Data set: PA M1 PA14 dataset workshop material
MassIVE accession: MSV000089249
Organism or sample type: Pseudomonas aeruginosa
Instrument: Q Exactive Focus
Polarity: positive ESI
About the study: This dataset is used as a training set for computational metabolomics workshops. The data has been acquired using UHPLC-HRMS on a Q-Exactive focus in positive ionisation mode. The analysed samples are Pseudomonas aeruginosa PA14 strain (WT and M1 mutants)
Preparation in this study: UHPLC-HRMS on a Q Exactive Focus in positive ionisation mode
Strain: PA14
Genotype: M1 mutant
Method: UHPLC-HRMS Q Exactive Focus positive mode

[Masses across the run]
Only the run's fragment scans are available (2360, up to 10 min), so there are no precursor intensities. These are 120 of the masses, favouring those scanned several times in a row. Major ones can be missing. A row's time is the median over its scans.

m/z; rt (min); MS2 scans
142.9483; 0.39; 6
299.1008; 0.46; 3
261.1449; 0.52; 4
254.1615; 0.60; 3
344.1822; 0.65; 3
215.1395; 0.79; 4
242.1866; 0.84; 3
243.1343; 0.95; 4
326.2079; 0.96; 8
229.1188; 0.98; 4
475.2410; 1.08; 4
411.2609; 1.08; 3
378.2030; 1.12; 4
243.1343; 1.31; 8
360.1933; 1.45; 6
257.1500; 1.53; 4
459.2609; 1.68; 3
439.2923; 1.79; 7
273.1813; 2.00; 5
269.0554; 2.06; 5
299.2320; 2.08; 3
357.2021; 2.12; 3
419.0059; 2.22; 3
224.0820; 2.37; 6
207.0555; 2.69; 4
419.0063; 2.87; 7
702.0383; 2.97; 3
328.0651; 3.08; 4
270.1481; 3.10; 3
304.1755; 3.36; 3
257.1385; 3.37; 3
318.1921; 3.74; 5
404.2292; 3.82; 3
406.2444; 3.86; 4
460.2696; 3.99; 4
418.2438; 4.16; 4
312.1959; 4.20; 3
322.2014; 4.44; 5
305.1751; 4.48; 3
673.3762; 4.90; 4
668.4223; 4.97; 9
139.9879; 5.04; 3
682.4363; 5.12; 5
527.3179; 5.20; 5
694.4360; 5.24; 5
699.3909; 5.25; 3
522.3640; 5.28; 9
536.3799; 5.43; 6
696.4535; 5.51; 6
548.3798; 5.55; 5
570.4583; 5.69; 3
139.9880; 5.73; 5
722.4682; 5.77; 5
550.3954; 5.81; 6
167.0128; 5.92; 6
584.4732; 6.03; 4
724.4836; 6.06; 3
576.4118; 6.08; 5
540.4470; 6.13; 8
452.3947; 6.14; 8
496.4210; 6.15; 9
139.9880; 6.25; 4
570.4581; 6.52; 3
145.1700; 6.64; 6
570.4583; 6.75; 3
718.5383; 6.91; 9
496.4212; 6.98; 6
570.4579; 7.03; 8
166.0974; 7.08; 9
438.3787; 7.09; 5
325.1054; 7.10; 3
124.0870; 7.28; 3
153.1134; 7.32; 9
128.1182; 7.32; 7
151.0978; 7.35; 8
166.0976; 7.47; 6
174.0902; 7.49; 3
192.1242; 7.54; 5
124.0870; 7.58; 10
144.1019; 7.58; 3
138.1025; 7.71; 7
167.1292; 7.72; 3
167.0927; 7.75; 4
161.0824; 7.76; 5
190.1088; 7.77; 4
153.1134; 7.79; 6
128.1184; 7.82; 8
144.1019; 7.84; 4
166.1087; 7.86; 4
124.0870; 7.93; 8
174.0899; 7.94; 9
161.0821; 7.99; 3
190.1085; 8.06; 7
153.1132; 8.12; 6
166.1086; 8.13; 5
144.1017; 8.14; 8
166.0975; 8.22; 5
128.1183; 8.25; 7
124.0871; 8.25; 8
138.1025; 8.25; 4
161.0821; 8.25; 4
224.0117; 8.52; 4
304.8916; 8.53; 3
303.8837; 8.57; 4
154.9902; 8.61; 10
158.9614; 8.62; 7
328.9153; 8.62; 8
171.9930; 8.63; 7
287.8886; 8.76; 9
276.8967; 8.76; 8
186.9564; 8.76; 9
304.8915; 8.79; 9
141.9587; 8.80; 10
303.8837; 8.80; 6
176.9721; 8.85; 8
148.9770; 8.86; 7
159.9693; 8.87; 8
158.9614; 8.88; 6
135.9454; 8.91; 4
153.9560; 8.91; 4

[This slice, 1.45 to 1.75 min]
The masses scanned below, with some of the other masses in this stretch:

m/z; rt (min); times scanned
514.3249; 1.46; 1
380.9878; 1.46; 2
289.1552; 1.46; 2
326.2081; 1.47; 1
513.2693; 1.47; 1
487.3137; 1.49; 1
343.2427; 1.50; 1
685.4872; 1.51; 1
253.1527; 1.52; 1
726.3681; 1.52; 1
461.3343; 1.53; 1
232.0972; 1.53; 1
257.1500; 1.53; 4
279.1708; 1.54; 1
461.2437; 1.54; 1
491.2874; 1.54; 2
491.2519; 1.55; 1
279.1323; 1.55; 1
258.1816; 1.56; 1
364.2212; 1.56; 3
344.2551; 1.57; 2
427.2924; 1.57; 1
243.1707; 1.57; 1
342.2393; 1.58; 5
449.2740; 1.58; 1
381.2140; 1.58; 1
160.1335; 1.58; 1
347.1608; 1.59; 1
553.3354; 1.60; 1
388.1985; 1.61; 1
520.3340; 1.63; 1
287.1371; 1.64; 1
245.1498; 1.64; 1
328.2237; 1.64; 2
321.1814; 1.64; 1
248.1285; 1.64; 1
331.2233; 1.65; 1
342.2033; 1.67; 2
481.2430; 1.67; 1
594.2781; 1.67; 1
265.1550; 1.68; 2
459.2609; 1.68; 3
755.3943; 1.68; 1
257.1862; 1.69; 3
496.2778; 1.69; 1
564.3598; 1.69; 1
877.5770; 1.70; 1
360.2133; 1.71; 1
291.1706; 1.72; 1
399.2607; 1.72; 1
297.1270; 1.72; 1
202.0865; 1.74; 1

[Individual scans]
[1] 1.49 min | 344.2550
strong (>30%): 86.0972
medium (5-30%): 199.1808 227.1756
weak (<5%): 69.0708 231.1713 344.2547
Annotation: Likely formula C17H33N3O4 ([M+H]+, ion C17H34N3O4+). (p = 1.00).
Assigned peaks: 344.2547 = C17H34N3O4+ (precursor); 231.1713 = C11H23N2O3+; 227.1756 = C12H23N2O2+; 199.1808 = C11H23N2O+; 86.0972 = C5H12N+
Ranked candidates for C17H33N3O4 [M+H]+: 0.18 Ile-Ile-Val, CCC(C)C(N)C(=O)NC(C(=O)NC(C(=O)O)C(C)C)C(C)CC; 0.07 Leu-Ile-Val, CCC(C)C(NC(=O)C(N)CC(C)C)C(=O)NC(C(=O)O)C(C)C; 0.07 Ile-Leu-Val, CCC(C)C(N)C(=O)NC(CC(C)C)C(=O)NC(C(=O)O)C(C)C; 0.05 Leu-Leu-Val, CC(C)CC(N)C(=O)NC(CC(C)C)C(=O)NC(C(=O)O)C(C)C; 0.63 not listed

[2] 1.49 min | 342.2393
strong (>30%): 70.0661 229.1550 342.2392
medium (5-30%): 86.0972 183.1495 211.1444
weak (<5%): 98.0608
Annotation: Neutral formula C17H31N3O4 ([M+H]+); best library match diprotin A, SMILES CCC(C)C(N)C(=O)N1CCCC1C(=O)NC(C(=O)O)C(C)CC. A positional isomer or stereoisomer could give the same spectrum.
Assigned peaks: 342.2392 = C17H32N3O4+ (precursor); 229.1550 = C11H21N2O3+; 211.1444 = C11H19N2O2+; 183.1495 = C10H19N2O+; 98.0608 = C5H8NO+; 86.0972 = C5H12N+; 70.0661 = C4H8N+

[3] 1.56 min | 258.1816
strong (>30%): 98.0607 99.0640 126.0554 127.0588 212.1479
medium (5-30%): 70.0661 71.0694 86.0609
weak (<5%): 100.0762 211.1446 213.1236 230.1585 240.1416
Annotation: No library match. No confident formula. Fragments with one fitting formula: 126.0554 C6H8NO2+, 98.0607 C5H8NO+, 86.0609 C4H8NO+.

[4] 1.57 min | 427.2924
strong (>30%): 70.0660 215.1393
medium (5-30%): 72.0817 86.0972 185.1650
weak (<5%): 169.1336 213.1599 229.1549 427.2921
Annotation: Likely formula C21H38N4O5 ([M+H]+, ion C21H39N4O5+). (p = 1.00). Likely class: Polypeptides.
Assigned peaks: 427.2921 = C21H39N4O5+ (precursor); 229.1549 = C11H21N2O3+; 215.1393 = C10H19N2O3+; 185.1650 = C10H21N2O+; 86.0972 = C5H12N+; 72.0817 = C4H10N+; 70.0660 = C4H8N+
Ranked candidates for C21H38N4O5 [M+H]+: 0.15 CC(C)CC(NC(=O)C(N)C(C)C)C(=O)N1CCCC1C(=O)NC(C(=O)O)C(C)C; 0.07 CCC(C)C(NC(=O)C(N)C(C)C)C(=O)N1CCCC1C(=O)NC(C(=O)O)C(C)C (in silico); 0.78 not listed

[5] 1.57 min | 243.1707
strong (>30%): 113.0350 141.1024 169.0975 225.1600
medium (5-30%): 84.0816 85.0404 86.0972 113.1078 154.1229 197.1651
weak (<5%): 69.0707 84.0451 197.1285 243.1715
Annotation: Likely formula C12H22N2O3 ([M+H]+, ion C12H23N2O3+). (p = 0.96).
Assigned peaks: 243.1715 = C12H23N2O3+ (precursor); 225.1600 = C12H21N2O2+; 197.1651 = C11H21N2O+; 169.0975 = C8H13N2O2+; 154.1229 = C9H16NO+; 141.1024 = C7H13N2O+; 113.1078 = C6H13N2+; 113.0350 = C4H5N2O2+; 86.0972 = C5H12N+; 85.0404 = C3H5N2O+; 84.0816 = C5H10N+

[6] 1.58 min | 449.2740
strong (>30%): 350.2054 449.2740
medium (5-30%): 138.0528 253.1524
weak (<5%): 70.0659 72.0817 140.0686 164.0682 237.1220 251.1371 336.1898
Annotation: Comes out with scan 4, and the two masses fit one molecule, C21H38N4O5, as [M+H]+ there and [M+Na]+ here. So this ion is probably C21H38N4NaO5+.
Assigned peaks: 449.2740 = C21H38N4NaO5+ (precursor); 350.2054 = C16H29N3NaO4+; 336.1898 = C15H27N3NaO4+; 237.1220 = C10H18N2NaO3+; 138.0528 = C5H9NNaO2+; 70.0659 = C4H8N+
Ranked candidates for C21H38N4O5 [M+Na]+: 0.06 CCC(C)C(NC(=O)C(N)C(C)C)C(=O)N1CCCC1C(=O)NC(C(=O)O)C(C)C (in silico); 0.04 CCC(C)C(N)C(=O)NC(C(=O)N1CCCC1C(=O)NC(C(=O)O)C(C)C)C(C)C (in silico); 0.04 CC(C)CC(NC(=O)C(N)C(C)C)C(=O)N1CCCC1C(=O)NC(C(=O)O)C(C)C; 0.86 not listed

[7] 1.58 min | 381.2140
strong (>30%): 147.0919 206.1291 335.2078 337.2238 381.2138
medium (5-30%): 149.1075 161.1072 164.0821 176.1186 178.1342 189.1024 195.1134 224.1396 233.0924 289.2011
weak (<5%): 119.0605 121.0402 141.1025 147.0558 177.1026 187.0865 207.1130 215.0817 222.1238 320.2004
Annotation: Likely formula C18H28N4O5 ([M+H]+, ion C18H29N4O5+). (p = 0.97). Likely class: Carboxylic acids and derivatives.
Assigned peaks: 381.2138 = C18H29N4O5+ (precursor); 337.2238 = C17H29N4O3+; 335.2078 = C17H27N4O3+; 233.0924 = C12H13N2O3+; 224.1396 = C11H18N3O2+; 222.1238 = C11H16N3O2+; 206.1291 = C11H16N3O+; 195.1134 = C10H15N2O2+; 189.1024 = C11H13N2O+; 178.1342 = C10H16N3+; 177.1026 = C10H13N2O+; 176.1186 = C10H14N3+; 164.0821 = C8H10N3O+; 161.1072 = C10H13N2+; 149.1075 = C9H13N2+; 147.0919 = C9H11N2+; 147.0558 = C8H7N2O+; 119.0605 = C7H7N2+

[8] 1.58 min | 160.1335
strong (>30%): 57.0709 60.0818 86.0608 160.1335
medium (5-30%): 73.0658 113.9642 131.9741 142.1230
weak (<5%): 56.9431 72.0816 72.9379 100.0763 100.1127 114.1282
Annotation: Best ion formula, uncertain: C8H18NO2+. The call may need more than this one scan. (p = 0.84).
Assigned peaks: 160.1335 = C8H18NO2+ (precursor); 142.1230 = C8H16NO+; 86.0608 = C4H8NO+; 73.0658 = C4H9O+; 60.0818 = C3H10N+; 57.0709 = C4H9+

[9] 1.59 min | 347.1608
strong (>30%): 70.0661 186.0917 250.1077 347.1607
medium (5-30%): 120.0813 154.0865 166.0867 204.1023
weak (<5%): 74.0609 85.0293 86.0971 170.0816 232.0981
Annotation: Composition C18H23N2O5+; not identified further. (p = 0.98).
Assigned peaks: 347.1607 = C18H23N2O5+ (precursor); 250.1077 = C13H16NO4+; 204.1023 = C12H14NO2+; 186.0917 = C12H12NO+; 166.0867 = C9H12NO2+; 154.0865 = C8H12NO2+; 120.0813 = C8H10N+; 70.0661 = C4H8N+

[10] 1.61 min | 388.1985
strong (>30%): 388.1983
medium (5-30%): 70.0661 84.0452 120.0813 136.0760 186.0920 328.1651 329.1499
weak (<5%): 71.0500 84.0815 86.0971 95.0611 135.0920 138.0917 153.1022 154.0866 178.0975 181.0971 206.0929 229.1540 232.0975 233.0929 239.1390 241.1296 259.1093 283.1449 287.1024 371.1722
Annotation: Likely formula C19H25N5O4 ([M+H]+, ion C19H26N5O4+). (p = 0.74).
Assigned peaks: 388.1983 = C19H26N5O4+ (precursor); 371.1722 = C19H23N4O4+; 329.1499 = C18H21N2O4+; 283.1449 = C17H19N2O2+; 259.1093 = C14H15N2O3+; 241.1296 = C10H17N4O3+; 233.0929 = C12H13N2O3+; 206.0929 = C10H12N3O2+; 186.0920 = C12H12NO+; 181.0971 = C9H13N2O2+; 178.0975 = C9H12N3O+; 154.0866 = C8H12NO2+; 153.1022 = C8H13N2O+; 138.0917 = C8H12NO+; 136.0760 = C8H10NO+; 120.0813 = C8H10N+; 86.0971 = C5H12N+; 84.0815 = C5H10N+; 84.0452 = C4H6NO+; 71.0500 = C4H7O+; 70.0661 = C4H8N+

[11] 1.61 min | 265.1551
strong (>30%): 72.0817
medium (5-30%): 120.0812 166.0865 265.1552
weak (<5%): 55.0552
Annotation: [M+H]+ of C14H20N2O3; probably Valylphenylalanine, CC(C)C(N)C(=O)NC(Cc1ccccc1)C(=O)O or a near isomer. (p = 0.77).
Assigned peaks: 265.1552 = C14H21N2O3+ (precursor); 166.0865 = C9H12NO2+; 120.0812 = C8H10N+; 72.0817 = C4H10N+

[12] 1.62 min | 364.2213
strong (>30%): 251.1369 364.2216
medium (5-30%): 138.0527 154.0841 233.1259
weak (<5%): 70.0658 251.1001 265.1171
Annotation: Appears at about the same time as scan 2, and the two masses fit one molecule, C17H31N3O4, as [M+H]+ there and [M+Na]+ here. The ion is then C17H31N3NaO4+.
Assigned peaks: 364.2216 = C17H31N3NaO4+ (precursor); 265.1171 = C11H18N2NaO4+; 251.1369 = C11H20N2NaO3+; 251.1001 = C10H16N2NaO4+; 233.1259 = C11H18N2NaO2+; 154.0841 = C6H13NNaO2+; 138.0527 = C5H9NNaO2+; 70.0658 = C4H8N+
Ranked candidates for C17H31N3O4 [M+Na]+: 0.13 diprotin A, CCC(C)C(N)C(=O)N1CCCC1C(=O)NC(C(=O)O)C(C)CC; 0.87 not listed

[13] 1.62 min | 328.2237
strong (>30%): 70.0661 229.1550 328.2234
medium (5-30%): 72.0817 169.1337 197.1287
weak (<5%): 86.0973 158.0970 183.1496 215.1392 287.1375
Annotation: Tentatively Diprotin B, CC(C)CC(NC(=O)C1CCCN1C(=O)C(N)C(C)C)C(=O)O or a related isomer (C16H29N3O4, [M+H]+). (p = 0.52).
Assigned peaks: 328.2234 = C16H30N3O4+ (precursor); 229.1550 = C11H21N2O3+; 197.1287 = C10H17N2O2+; 169.1337 = C9H17N2O+; 72.0817 = C4H10N+; 70.0661 = C4H8N+
Ranked candidates for C16H29N3O4 [M+H]+: 0.30 Diprotin B, CC(C)CC(NC(=O)C1CCCN1C(=O)C(N)C(C)C)C(=O)O; 0.11 CCC(C)C(NC(=O)C1CCCN1C(=O)C(N)C(C)C)C(=O)O; 0.59 not listed

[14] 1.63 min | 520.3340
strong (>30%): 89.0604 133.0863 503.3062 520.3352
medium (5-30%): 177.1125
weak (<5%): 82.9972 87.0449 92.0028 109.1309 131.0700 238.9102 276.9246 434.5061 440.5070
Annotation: Formula C22H46O12, ion [M+NH4]+. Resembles undecaethylene glycol (O(CCOCCO)CCOCCOCCOCCOCCOCCOCCOCCOCCO) but not peak for peak; possibly an isomer.
Assigned peaks: 520.3352 = C22H50NO12+ (precursor); 503.3062 = C22H47O12+; 177.1125 = C8H17O4+; 133.0863 = C6H13O3+; 131.0700 = C6H11O3+; 89.0604 = C4H9O2+; 87.0449 = C4H7O2+

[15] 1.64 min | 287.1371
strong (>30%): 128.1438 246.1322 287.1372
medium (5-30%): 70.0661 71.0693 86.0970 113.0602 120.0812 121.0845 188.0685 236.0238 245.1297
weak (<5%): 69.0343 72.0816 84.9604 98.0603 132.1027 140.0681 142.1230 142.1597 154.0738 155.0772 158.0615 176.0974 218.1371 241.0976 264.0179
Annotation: Comes out with scan 11, and together they fit one molecule, C14H20N2O3, as [M+H]+ there and [M+Na]+ here. That would make the ion C14H20N2NaO3+.
Assigned peaks: 287.1372 = C14H20N2NaO3+ (precursor); 245.1297 = C14H17N2O2+; 188.0685 = C9H11NNaO2+; 140.0681 = C5H11NNaO2+; 128.1438 = C8H18N+; 120.0812 = C8H10N+; 113.0602 = C6H9O2+; 86.0970 = C5H12N+; 70.0661 = C4H8N+
Ranked candidates for C14H20N2O3 [M+Na]+: 0.06 Phenylalanylvaline, CC(C)C(NC(=O)C(N)Cc1ccccc1)C(=O)O; 0.05 Valylphenylalanine, CC(C)C(N)C(=O)NC(Cc1ccccc1)C(=O)O; 0.89 not listed

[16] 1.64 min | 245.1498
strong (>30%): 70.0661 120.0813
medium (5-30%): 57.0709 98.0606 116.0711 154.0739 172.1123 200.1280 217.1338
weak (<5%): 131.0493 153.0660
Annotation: Best ion formula, uncertain: C11H21N2O4+. (p = 0.75). Likely class: Carboxylic acids and derivatives.
Assigned peaks: 200.1280 = C10H18NO3+; 154.0739 = C7H10N2O2+•; 120.0813 = C8H10N+; 116.0711 = C5H10NO2+; 98.0606 = C5H8NO+; 70.0661 = C4H8N+; 57.0709 = C4H9+

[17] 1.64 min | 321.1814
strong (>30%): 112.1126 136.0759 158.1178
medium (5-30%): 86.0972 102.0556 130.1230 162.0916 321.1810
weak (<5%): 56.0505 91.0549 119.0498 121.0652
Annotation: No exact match. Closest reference: tyrosyl-proline, NC(Cc1ccc(O)cc1)C(=O)N1CCCC1C(=O)O ([M+H]+ 279.1339), shifted by +42.0470 (+C3H6). (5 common, 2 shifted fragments) Formula C17H24N2O4, [M+H]+. The scaffold is a hypothesis.
Assigned peaks: 321.1810 = C17H25N2O4+ (precursor); 158.1178 = C8H16NO2+; 136.0759 = C8H10NO+; 121.0652 = C8H9O+; 119.0498 = C8H7O+; 112.1126 = C7H14N+; 91.0549 = C7H7+; 86.0972 = C5H12N+

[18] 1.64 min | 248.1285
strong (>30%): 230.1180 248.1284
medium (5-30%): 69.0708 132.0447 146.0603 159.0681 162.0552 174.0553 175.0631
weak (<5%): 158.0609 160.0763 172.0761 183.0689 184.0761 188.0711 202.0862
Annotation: Likely formula C14H17NO3 ([M+H]+, ion C14H18NO3+). (p = 0.88).
Assigned peaks: 248.1284 = C14H18NO3+ (precursor); 230.1180 = C14H16NO2+; 174.0553 = C10H8NO2+; 172.0761 = C11H10NO+; 162.0552 = C9H8NO2+; 160.0763 = C10H10NO+; 146.0603 = C9H8NO+; 132.0447 = C8H6NO+; 69.0708 = C5H9+

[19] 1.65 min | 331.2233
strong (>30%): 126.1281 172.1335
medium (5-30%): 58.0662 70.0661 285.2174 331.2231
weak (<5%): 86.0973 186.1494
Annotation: Likely formula C16H30N2O5 ([M+H]+, ion C16H31N2O5+). (p = 1.00).
Assigned peaks: 331.2231 = C16H31N2O5+ (precursor); 285.2174 = C15H29N2O3+; 172.1335 = C9H18NO2+; 126.1281 = C8H16N+; 86.0973 = C5H12N+; 70.0661 = C4H8N+; 58.0662 = C3H8N+

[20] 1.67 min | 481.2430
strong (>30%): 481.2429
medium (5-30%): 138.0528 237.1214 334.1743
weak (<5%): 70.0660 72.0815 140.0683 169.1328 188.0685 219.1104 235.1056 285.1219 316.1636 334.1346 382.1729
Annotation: Likely formula C24H34N4O5 ([M+Na]+, ion C24H34N4NaO5+). (p = 0.99).
Assigned peaks: 481.2429 = C24H34N4NaO5+ (precursor); 334.1743 = C15H25N3NaO4+; 285.1219 = C14H18N2NaO3+; 237.1214 = C10H18N2NaO3+; 235.1056 = C10H16N2NaO3+; 140.0683 = C5H11NNaO2+; 138.0528 = C5H9NNaO2+; 70.0660 = C4H8N+
Ranked candidates for C24H34N4O5 [M+Na]+: 0.22 CC(C)C(N)C(=O)N1CCCC1C(=O)N1CCCC1C(=O)NC(Cc1ccccc1)C(=O)O (in silico); 0.78 not listed

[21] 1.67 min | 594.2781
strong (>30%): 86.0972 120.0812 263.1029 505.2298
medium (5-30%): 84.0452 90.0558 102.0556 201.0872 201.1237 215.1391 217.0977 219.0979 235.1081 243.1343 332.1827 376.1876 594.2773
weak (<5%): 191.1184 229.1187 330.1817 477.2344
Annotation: Likely formula C27H39N5O10 ([M+H]+, ion C27H40N5O10+). (p = 0.99).
Assigned peaks: 594.2773 = C27H40N5O10+ (precursor); 505.2298 = C24H33N4O8+; 477.2344 = C23H33N4O7+; 376.1876 = C19H26N3O5+; 332.1827 = C14H26N3O6+; 263.1029 = C13H15N2O4+; 243.1343 = C11H19N2O4+; 235.1081 = C12H15N2O3+; 229.1187 = C10H17N2O4+; 219.0979 = C8H15N2O5+; 217.0977 = C12H13N2O2+; 215.1391 = C10H19N2O3+; 201.1237 = C9H17N2O3+; 201.0872 = C8H13N2O4+; 191.1184 = C11H15N2O+; 120.0812 = C8H10N+; 102.0556 = C4H8NO2+; 90.0558 = C3H8NO2+; 86.0972 = C5H12N+; 84.0452 = C4H6NO+
Ranked candidates for C27H39N5O10 [M+H]+: 0.15 CC(C)CC(NC(=O)C(CC(=O)O)NC(=O)C(N)Cc1ccccc1)C(=O)NC(CCC(=O)O)C(=O)NC(C)C(=O)O (in silico); 0.85 not listed

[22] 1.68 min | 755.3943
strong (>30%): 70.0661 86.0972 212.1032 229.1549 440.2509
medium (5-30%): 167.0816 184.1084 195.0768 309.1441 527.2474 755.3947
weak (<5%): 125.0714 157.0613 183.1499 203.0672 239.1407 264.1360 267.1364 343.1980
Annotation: Likely formula C33H54N8O12 ([M+H]+, ion C33H55N8O12+). (p = 0.99). Likely class: Peptidomimetics.
Assigned peaks: 755.3947 = C33H55N8O12+ (precursor); 527.2474 = C22H35N6O9+; 229.1549 = C11H21N2O3+; 212.1032 = C9H14N3O3+; 195.0768 = C9H11N2O3+; 184.1084 = C8H14N3O2+; 183.1499 = C10H19N2O+; 167.0816 = C8H11N2O2+; 125.0714 = C6H9N2O+; 86.0972 = C5H12N+; 70.0661 = C4H8N+
Ranked candidates for C33H54N8O12 [M+H]+: 0.10 CCC(C)C(NC(=O)C1CCCN1C(=O)C(CC(N)=O)NC(=O)C1CCCN1C(=O)C(NC(=O)C(CC(=O)O)NC(=O)C(N)CO)C(C)CC)C(=O)O (in silico); 0.90 not listed

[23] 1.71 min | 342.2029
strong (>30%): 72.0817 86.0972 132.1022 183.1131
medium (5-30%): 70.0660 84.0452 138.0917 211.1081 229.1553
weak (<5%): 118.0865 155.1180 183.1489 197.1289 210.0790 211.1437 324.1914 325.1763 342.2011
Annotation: Likely formula C16H27N3O5 ([M+H]+, ion C16H28N3O5+). (p = 0.83).
Assigned peaks: 342.2011 = C16H28N3O5+ (precursor); 229.1553 = C11H21N2O3+; 211.1081 = C10H15N2O3+; 183.1131 = C9H15N2O2+; 155.1180 = C8H15N2O+; 138.0917 = C8H12NO+; 132.1022 = C6H14NO2+; 86.0972 = C5H12N+; 84.0452 = C4H6NO+; 72.0817 = C4H10N+; 70.0660 = C4H8N+
Ranked candidates for C16H27N3O5 [M+H]+: 0.09 CC(C)CC(NC(=O)C(NC(=O)C1CCC(=O)N1)C(C)C)C(=O)O (in silico); 0.04 CCC(C)C(NC(=O)C(NC(=O)C1CCC(=O)N1)C(C)C)C(=O)O (in silico); 0.87 not listed

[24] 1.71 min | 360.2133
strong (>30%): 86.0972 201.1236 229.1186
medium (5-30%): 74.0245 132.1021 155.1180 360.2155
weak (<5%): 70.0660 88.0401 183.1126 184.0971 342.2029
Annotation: Tentatively Asp-Ile-Ile, CCC(C)C(NC(=O)C(NC(=O)C(N)CC(=O)O)C(C)CC)C(=O)O or a related isomer (C16H29N3O6, [M+H]+). (p = 0.51).
Assigned peaks: 360.2155 = C16H30N3O6+ (precursor); 229.1186 = C10H17N2O4+; 201.1236 = C9H17N2O3+; 184.0971 = C9H14NO3+; 155.1180 = C8H15N2O+; 132.1021 = C6H14NO2+; 86.0972 = C5H12N+; 74.0245 = C2H4NO2+

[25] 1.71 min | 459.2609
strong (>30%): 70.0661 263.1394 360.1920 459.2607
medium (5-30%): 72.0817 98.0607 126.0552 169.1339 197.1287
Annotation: Comes out with scan 20, and the two masses fit one molecule, C24H34N4O5, as [M+Na]+ there and [M+H]+ here. The ion is then C24H35N4O5+.
Assigned peaks: 459.2607 = C24H35N4O5+ (precursor); 360.1920 = C19H26N3O4+; 263.1394 = C14H19N2O3+; 197.1287 = C10H17N2O2+; 169.1339 = C9H17N2O+; 126.0552 = C6H8NO2+; 98.0607 = C5H8NO+; 72.0817 = C4H10N+; 70.0661 = C4H8N+
Ranked candidates for C24H34N4O5 [M+H]+: 0.22 CC(C)C(N)C(=O)N1CCCC1C(=O)N1CCCC1C(=O)NC(Cc1ccccc1)C(=O)O (in silico); 0.78 not listed

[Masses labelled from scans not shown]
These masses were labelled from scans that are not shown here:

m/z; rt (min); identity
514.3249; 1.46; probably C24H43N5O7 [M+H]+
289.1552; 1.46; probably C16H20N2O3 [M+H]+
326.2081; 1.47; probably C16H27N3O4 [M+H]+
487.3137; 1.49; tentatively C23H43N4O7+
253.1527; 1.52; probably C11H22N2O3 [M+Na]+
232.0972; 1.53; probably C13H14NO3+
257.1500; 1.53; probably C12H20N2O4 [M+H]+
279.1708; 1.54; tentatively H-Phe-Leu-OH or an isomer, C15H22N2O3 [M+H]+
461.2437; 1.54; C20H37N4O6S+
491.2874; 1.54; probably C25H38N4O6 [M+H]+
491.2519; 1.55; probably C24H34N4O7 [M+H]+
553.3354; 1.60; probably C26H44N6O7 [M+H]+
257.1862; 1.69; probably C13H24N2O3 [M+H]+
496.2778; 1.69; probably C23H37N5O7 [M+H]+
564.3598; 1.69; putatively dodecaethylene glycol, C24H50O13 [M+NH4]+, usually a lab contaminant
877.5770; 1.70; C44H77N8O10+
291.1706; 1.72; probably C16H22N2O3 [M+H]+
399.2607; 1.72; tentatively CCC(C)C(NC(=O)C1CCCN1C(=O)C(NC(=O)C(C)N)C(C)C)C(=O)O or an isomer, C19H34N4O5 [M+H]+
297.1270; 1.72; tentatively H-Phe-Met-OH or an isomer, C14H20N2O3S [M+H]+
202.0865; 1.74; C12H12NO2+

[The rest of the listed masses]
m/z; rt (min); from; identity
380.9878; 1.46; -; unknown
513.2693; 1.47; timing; probably [M+Na]+ of the molecule that gives 491.2874 (C25H38N4O6)
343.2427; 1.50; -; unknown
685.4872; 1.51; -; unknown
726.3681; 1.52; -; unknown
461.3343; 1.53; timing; probably [2M+H]+ of the molecule that gives 253.1527 (C11H22N2O3)
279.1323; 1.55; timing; probably [M+Na]+ of the molecule that gives 257.1500 (C12H20N2O4)
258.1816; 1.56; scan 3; unknown
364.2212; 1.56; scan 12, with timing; probably [M+Na]+ of the molecule that gives 342.2393 (putatively diprotin A or an isomer)
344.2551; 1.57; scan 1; probably C17H33N3O4 [M+H]+
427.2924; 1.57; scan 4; probably C21H38N4O5 [M+H]+
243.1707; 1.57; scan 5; probably C12H22N2O3 [M+H]+
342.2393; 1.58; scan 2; putatively diprotin A or an isomer, C17H31N3O4 [M+H]+
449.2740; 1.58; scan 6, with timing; probably [M+Na]+ of the molecule that gives 427.2924 (C21H38N4O5)
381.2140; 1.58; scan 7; probably C18H28N4O5 [M+H]+
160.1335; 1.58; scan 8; tentatively C8H18NO2+
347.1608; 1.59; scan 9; C18H23N2O5+
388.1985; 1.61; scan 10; probably C19H25N5O4 [M+H]+
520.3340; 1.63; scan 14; tentatively undecaethylene glycol or an isomer, C22H46O12 [M+NH4]+, usually a lab contaminant
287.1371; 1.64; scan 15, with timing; probably [M+Na]+ of the molecule that gives 265.1550 (likely Valylphenylalanine or an isomer)
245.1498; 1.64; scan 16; tentatively C11H21N2O4+
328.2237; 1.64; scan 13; tentatively Diprotin B or an isomer, C16H29N3O4 [M+H]+
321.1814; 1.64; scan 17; probably C17H24N2O4 [M+H]+
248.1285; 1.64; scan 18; probably C14H17NO3 [M+H]+
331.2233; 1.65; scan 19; probably C16H30N2O5 [M+H]+
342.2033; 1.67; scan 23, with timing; probably [M+H-H2O]+ of the molecule that gives 360.2133 (tentatively Asp-Ile-Ile or an isomer)
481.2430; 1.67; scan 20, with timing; probably [M+Na]+ of the molecule that gives 459.2609 (C24H34N4O5)
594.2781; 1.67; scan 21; probably C27H39N5O10 [M+H]+
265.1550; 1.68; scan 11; likely Valylphenylalanine or an isomer, C14H20N2O3 [M+H]+
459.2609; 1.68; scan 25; probably C24H34N4O5 [M+H]+
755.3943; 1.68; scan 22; probably C33H54N8O12 [M+H]+
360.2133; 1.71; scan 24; tentatively Asp-Ile-Ile or an isomer, C16H29N3O6 [M+H]+

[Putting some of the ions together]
- At 1.52 min, 2 masses probably come from one molecule, C11H22N2O3: 253.1527 [M+Na]+ and 461.3343 [2M+H]+.
- At 1.53 min, 2 masses probably come from one molecule, C12H20N2O4: 257.1500 [M+H]+ and 279.1323 [M+Na]+.
- At 1.54 min, 2 masses probably come from one molecule, C25H38N4O6: 491.2874 [M+H]+ and 513.2693 [M+Na]+.
- At 1.57 min, 2 masses probably come from one molecule, C21H38N4O5: 427.2924 [M+H]+ and 449.2740 [M+Na]+.
- At 1.58 min, 2 masses probably come from one molecule, putatively diprotin A or an isomer (C17H31N3O4): 342.2393 [M+H]+ and 364.2212 [M+Na]+.
- At 1.68 min, 2 masses probably come from one molecule, likely Valylphenylalanine or an isomer (C14H20N2O3): 265.1550 [M+H]+ and 287.1371 [M+Na]+.
- At 1.68 min, 2 masses probably come from one molecule, C24H34N4O5: 459.2609 [M+H]+ and 481.2430 [M+Na]+.
- At 1.71 min, 2 masses probably come from one molecule, tentatively Asp-Ile-Ile or an isomer (C16H29N3O6): 360.2133 [M+H]+ and 342.2033 [M+H-H2O]+.